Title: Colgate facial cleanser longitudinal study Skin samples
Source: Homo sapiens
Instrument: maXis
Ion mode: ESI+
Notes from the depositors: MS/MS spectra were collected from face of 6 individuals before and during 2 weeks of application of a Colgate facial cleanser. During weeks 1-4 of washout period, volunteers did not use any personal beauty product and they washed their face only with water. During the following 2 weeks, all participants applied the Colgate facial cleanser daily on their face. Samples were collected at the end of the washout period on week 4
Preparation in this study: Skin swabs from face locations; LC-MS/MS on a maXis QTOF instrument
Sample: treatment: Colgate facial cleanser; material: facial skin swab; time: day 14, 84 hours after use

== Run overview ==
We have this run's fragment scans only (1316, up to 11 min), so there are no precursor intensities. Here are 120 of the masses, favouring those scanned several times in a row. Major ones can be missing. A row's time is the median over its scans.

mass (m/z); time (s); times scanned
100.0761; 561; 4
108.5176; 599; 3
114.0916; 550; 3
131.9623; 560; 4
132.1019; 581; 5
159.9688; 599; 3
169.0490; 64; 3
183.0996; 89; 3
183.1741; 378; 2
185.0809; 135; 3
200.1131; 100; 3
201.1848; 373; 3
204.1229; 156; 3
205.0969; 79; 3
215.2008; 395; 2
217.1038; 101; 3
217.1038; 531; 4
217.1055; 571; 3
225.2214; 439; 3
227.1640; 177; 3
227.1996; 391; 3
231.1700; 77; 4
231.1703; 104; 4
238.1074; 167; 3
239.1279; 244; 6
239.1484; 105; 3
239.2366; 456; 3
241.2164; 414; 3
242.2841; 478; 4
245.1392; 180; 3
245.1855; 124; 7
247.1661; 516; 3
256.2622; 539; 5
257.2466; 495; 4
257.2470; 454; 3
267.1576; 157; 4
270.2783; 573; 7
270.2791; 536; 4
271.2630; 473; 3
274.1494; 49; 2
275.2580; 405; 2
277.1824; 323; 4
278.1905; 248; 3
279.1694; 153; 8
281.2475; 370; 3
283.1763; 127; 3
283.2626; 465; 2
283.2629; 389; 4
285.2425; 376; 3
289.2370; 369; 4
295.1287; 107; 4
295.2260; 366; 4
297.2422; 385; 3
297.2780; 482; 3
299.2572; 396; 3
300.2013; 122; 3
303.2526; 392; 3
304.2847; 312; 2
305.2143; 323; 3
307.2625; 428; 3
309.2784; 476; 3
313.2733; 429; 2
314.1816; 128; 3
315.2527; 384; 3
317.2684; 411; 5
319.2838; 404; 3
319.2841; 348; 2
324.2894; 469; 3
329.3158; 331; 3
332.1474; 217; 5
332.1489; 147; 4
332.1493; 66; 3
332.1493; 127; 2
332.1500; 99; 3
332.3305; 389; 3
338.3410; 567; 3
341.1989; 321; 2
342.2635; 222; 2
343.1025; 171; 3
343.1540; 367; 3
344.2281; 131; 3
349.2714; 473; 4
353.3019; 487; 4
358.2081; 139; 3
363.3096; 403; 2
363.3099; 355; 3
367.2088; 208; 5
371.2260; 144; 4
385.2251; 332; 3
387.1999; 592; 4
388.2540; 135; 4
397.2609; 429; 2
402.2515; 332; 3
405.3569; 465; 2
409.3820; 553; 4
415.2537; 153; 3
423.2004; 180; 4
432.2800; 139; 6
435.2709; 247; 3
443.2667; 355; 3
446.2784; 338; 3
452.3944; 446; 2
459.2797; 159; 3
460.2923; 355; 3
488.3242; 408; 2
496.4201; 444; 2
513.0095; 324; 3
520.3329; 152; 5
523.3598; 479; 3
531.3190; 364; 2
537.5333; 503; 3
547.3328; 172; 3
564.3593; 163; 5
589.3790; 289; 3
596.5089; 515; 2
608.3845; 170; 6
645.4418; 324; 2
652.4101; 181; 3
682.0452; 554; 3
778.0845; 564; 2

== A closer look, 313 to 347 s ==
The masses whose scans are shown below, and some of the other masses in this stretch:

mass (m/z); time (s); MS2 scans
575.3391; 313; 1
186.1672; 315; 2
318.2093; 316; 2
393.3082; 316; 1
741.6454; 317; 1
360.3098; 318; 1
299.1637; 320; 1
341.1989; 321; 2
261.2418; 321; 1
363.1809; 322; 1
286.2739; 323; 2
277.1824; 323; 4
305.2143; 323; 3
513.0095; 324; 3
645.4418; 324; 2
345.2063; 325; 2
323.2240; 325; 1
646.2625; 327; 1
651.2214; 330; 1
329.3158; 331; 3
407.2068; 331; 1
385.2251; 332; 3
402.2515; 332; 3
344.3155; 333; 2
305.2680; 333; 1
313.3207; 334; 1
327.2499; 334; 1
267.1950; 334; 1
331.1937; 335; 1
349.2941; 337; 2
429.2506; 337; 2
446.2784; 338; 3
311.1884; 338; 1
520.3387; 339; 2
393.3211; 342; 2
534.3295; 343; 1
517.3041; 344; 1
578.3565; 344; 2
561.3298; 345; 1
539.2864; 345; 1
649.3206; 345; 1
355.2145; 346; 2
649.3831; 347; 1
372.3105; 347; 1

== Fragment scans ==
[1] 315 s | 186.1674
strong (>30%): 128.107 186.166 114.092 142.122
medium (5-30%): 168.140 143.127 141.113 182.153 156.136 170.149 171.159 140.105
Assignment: Unassigned.

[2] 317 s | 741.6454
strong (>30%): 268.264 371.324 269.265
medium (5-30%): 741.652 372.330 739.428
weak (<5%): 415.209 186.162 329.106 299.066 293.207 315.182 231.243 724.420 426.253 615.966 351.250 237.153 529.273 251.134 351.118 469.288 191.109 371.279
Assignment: Best ion formula, uncertain: C42H85N4O6+.
Fragment ions: 741.652 C42H85N4O6+ (precursor); 371.324 C21H43N2O3+; 268.264 C17H34NO+

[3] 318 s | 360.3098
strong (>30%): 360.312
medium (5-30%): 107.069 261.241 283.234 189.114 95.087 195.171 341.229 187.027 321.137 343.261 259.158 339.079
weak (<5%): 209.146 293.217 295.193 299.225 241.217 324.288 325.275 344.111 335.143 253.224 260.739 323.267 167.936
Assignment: Best ion formula, uncertain: C20H42NO4+. A better scan would help confirm this.

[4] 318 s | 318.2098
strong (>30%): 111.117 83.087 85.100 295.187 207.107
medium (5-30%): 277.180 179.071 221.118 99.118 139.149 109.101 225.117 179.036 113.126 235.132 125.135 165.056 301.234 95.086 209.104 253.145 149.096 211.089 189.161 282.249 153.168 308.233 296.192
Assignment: Best ion formula, uncertain: C16H32NO3S+. Some main peaks are unassigned, so the spectrum may be mixed.

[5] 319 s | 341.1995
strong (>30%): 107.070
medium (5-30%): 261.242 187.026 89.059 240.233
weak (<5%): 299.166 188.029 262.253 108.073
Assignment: Tentatively 2-(2-undecoxyethoxy)ethyl hydrogen sulfate, CCCCCCCCCCCOCCOCCOS(=O)(=O)O or a related isomer (C15H32O6S, [M+H]+). Class: Organic sulfuric acids and derivatives.
Fragment ions: 261.242 C15H33O3+ loss of SO3; 187.026 C4H11O6S+; 107.070 C4H11O3+; 89.059 C4H9O2+

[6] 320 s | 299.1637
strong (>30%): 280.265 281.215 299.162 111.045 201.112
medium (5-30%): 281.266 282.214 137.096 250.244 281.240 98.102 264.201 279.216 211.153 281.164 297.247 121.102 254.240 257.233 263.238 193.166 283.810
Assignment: Best ion formula, uncertain: C19H23O3+. A better scan would help confirm this. Some main peaks are unassigned, so the spectrum may be mixed.

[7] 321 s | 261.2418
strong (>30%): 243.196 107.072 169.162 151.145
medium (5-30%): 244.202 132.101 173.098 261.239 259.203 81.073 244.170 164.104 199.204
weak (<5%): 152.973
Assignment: Ion formula C15H33O3+; adduct and structure open. A better scan would help confirm this. Some main peaks are unassigned, so the spectrum may be mixed.

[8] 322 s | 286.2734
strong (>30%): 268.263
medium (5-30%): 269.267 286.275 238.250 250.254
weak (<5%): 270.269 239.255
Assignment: Ion formula C17H36NO2+; adduct and structure open. A better scan would help confirm this.
Fragment ions: 286.275 C17H36NO2+ (precursor); 268.263 C17H34NO+ loss of H2O; 250.254 C17H32N+ loss of 2 H2O

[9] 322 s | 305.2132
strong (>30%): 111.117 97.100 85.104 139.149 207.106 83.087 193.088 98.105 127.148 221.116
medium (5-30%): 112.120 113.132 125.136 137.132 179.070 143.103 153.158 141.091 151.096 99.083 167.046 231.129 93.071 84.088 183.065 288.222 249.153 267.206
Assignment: Best ion formula, uncertain: C16H33O3S+. A better scan would help confirm this.
Fragment ions: 249.153 C12H25O3S+ loss of C4H8; 207.106 C9H19O3S+ loss of C7H14; 193.088 C8H17O3S+; 141.091 C8H13O2+; 139.149 C10H19+; 137.132 C10H17+; 127.148 C9H19+; 113.132 C8H17+; 111.117 C8H15+; 97.100 C7H13+

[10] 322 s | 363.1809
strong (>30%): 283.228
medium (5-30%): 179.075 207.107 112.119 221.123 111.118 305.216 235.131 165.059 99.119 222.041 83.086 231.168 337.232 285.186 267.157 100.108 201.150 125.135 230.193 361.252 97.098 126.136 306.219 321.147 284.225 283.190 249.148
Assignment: Comes out with scan 5, and together they fit one molecule, C15H32O6S, as [M+H]+ there and [M+Na]+ here. That would make the ion C15H32NaO6S+.

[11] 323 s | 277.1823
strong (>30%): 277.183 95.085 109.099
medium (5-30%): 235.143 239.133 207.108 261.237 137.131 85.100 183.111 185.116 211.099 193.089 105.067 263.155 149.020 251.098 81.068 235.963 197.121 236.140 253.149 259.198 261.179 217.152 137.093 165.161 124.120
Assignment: Best ion formula, uncertain: C14H29O3S+. A better scan would help confirm this. Some main peaks are unassigned, so the spectrum may be mixed.

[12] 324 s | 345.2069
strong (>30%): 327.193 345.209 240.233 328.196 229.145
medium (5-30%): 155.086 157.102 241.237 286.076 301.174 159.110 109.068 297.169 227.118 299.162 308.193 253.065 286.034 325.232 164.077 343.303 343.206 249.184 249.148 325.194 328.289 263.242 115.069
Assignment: Best ion formula, uncertain: C21H29O4+. Some main peaks are unassigned, so the spectrum may be mixed.

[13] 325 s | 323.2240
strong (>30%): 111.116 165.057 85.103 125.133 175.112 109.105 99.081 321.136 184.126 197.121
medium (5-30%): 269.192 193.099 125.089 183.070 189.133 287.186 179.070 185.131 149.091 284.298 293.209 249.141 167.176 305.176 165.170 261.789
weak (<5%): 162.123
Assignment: Losses from the precursor: 3 H2O to 269.192. Fragments with one fitting formula: 125.133 C9H17+, 111.116 C8H15+, 99.081 C6H11O+.

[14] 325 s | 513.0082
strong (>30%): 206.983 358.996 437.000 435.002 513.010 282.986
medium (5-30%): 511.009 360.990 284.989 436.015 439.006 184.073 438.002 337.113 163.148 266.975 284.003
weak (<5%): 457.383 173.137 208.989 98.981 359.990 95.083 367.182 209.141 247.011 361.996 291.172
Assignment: Losses from the precursor: C2H2O3 to 439.006. Fragments with one fitting formula: 163.148 C12H19+.

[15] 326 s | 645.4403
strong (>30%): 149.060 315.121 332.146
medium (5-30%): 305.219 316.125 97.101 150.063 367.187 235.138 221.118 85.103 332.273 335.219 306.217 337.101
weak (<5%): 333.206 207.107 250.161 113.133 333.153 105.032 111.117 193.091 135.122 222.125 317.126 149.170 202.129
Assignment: Best ion formula, uncertain: C32H69O8S2+. A better scan would help confirm this.

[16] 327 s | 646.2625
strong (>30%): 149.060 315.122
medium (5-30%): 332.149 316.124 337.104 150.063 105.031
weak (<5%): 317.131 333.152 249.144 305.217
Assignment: Tentatively Diethylene glycol dibenzoate, O=C(OCCOCCOC(=O)c1ccccc1)c1ccccc1 (C18H18O5, [2M+NH4]+). Another ion of the same compound would help confirm this.
Fragment ions: 332.149 C18H22NO5+; 317.131 C25H17+; 315.122 C18H19O5+; 149.060 C9H9O2+

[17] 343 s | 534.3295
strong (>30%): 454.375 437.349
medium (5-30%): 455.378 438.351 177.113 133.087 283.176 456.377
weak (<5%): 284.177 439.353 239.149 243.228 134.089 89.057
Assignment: Likely formula C23H48O10S ([M+NH4]+, ion C23H52NO10S+).

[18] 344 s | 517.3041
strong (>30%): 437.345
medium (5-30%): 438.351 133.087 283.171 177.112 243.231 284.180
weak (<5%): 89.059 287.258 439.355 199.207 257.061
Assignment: Elutes with scan 17, and the two masses fit one molecule, C23H48O10S, as [M+NH4]+ there and [M+H]+ here. So this ion is probably C23H49O10S+.
Structure candidates for C23H48O10S [M+H]+, most likely first: CCCCCCCCCCCOCCOCCOCCOCCOCCOCCOS(=O)(=O)O (in silico), p=0.18; something else, p=0.82
Fragment ions: 437.345 C23H49O7+ loss of SO3; 287.258 C17H35O3+; 243.231 C15H31O2+; 177.112 C8H17O4+; 89.059 C4H9O2+

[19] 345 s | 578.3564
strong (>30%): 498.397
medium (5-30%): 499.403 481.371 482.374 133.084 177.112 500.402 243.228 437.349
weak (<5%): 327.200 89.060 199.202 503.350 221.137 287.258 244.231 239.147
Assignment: Best ion formula, uncertain: C25H56NO11S+.

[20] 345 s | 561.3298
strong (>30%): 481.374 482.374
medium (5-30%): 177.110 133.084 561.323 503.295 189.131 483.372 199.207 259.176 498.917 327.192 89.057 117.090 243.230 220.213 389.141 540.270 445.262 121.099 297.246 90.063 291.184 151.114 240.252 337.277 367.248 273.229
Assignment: Ion formula C25H53O11S+; adduct and structure open. A better scan would help confirm this.

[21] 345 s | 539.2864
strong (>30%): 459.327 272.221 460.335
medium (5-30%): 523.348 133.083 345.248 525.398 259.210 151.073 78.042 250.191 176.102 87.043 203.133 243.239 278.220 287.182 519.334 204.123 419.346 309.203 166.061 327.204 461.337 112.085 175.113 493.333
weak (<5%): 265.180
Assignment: Comes out with scan 17, and the two masses fit one molecule, C23H48O10S, as [M+NH4]+ there and [M+Na]+ here. That would make the ion C23H48NaO10S+.

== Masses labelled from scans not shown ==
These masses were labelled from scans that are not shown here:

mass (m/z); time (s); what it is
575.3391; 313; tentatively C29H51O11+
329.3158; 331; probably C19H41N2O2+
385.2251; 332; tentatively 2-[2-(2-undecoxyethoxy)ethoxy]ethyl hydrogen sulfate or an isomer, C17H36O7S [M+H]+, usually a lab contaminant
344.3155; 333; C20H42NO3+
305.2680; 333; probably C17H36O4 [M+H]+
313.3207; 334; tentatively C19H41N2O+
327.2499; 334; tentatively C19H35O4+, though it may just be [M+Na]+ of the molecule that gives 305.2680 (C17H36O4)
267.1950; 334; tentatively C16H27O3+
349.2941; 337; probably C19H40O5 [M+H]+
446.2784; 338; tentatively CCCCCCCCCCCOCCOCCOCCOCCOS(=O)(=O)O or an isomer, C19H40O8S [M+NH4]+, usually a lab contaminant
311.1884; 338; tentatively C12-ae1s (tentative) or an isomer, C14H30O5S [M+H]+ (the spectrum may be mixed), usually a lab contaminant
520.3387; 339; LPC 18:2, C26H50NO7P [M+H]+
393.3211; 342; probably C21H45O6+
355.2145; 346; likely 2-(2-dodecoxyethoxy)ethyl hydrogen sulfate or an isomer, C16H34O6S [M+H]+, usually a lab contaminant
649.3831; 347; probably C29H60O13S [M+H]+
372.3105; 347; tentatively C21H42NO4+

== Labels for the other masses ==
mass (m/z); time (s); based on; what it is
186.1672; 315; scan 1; unknown
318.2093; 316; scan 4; tentatively C16H32NO3S+ (the spectrum may be mixed)
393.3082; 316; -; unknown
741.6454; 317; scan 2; tentatively C42H85N4O6+
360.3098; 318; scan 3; tentatively C20H42NO4+
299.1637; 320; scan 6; tentatively C19H23O3+ (the spectrum may be mixed)
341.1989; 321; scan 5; tentatively 2-(2-undecoxyethoxy)ethyl hydrogen sulfate or an isomer, C15H32O6S [M+H]+, usually a lab contaminant
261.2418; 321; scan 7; probably C15H33O3+ (the spectrum may be mixed)
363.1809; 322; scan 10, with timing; probably [M+Na]+ of the molecule that gives 341.1989 (tentatively 2-(2-undecoxyethoxy)ethyl hydrogen sulfate or an isomer), usually a lab contaminant
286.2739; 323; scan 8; probably C17H36NO2+
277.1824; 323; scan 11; tentatively C14H29O3S+ (the spectrum may be mixed)
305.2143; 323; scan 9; tentatively C16H33O3S+
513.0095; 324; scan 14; unknown
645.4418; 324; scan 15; tentatively C32H69O8S2+
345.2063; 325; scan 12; tentatively C21H29O4+ (the spectrum may be mixed)
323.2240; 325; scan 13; unknown
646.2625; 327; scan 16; tentatively Diethylene glycol dibenzoate, C18H18O5 [2M+NH4]+, usually a lab contaminant
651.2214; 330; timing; probably [2M+Na]+ of the molecule that gives 646.2625 (tentatively Diethylene glycol dibenzoate), usually a lab contaminant
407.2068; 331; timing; probably [M+Na]+ of the molecule that gives 385.2251 (C17H36O7S), usually a lab contaminant
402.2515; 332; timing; probably [M+NH4]+ of the molecule that gives 385.2251 (C17H36O7S), usually a lab contaminant
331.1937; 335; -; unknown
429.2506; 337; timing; probably [M+H]+ of the molecule that gives 446.2784 (tentatively CCCCCCCCCCCOCCOCCOCCOCCOS(=O)(=O)O or an isomer), usually a lab contaminant
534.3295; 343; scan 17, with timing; probably [M+NH4]+ of the molecule that gives 517.3041 (C23H48O10S), in a PEG-type series, so probably a contaminant
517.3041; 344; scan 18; probably C23H48O10S [M+H]+, in a PEG-type series, so probably a contaminant
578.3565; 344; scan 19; tentatively C25H56NO11S+
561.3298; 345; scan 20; probably C25H53O11S+, in a PEG-type series, so probably a contaminant
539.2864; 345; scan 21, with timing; probably [M+Na]+ of the molecule that gives 517.3041 (C23H48O10S), in a PEG-type series, so probably a contaminant
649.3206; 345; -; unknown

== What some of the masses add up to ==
- At 321 s, 2 masses probably come from one molecule, tentatively 2-(2-undecoxyethoxy)ethyl hydrogen sulfate or an isomer (C15H32O6S), usually a lab contaminant: 341.1989 [M+H]+ and 363.1809 [M+Na]+.
- At 327 s, 2 masses probably come from one molecule, tentatively Diethylene glycol dibenzoate (C18H18O5), usually a lab contaminant: 646.2625 [2M+NH4]+ and 651.2214 [2M+Na]+.
- At 332 s, 3 masses probably come from one molecule, tentatively 2-[2-(2-undecoxyethoxy)ethoxy]ethyl hydrogen sulfate or an isomer (C17H36O7S), usually a lab contaminant: 385.2251 [M+H]+, 407.2068 [M+Na]+ and 402.2515 [M+NH4]+.
- At 338 s, 2 masses probably come from one molecule, tentatively CCCCCCCCCCCOCCOCCOCCOCCOS(=O)(=O)O or an isomer (C19H40O8S), usually a lab contaminant: 446.2784 [M+NH4]+ and 429.2506 [M+H]+.
- At 344 s, 3 masses probably come from one molecule, C23H48O10S, in a PEG-type series, so probably a contaminant: 517.3041 [M+H]+, 539.2864 [M+Na]+ and 534.3295 [M+NH4]+.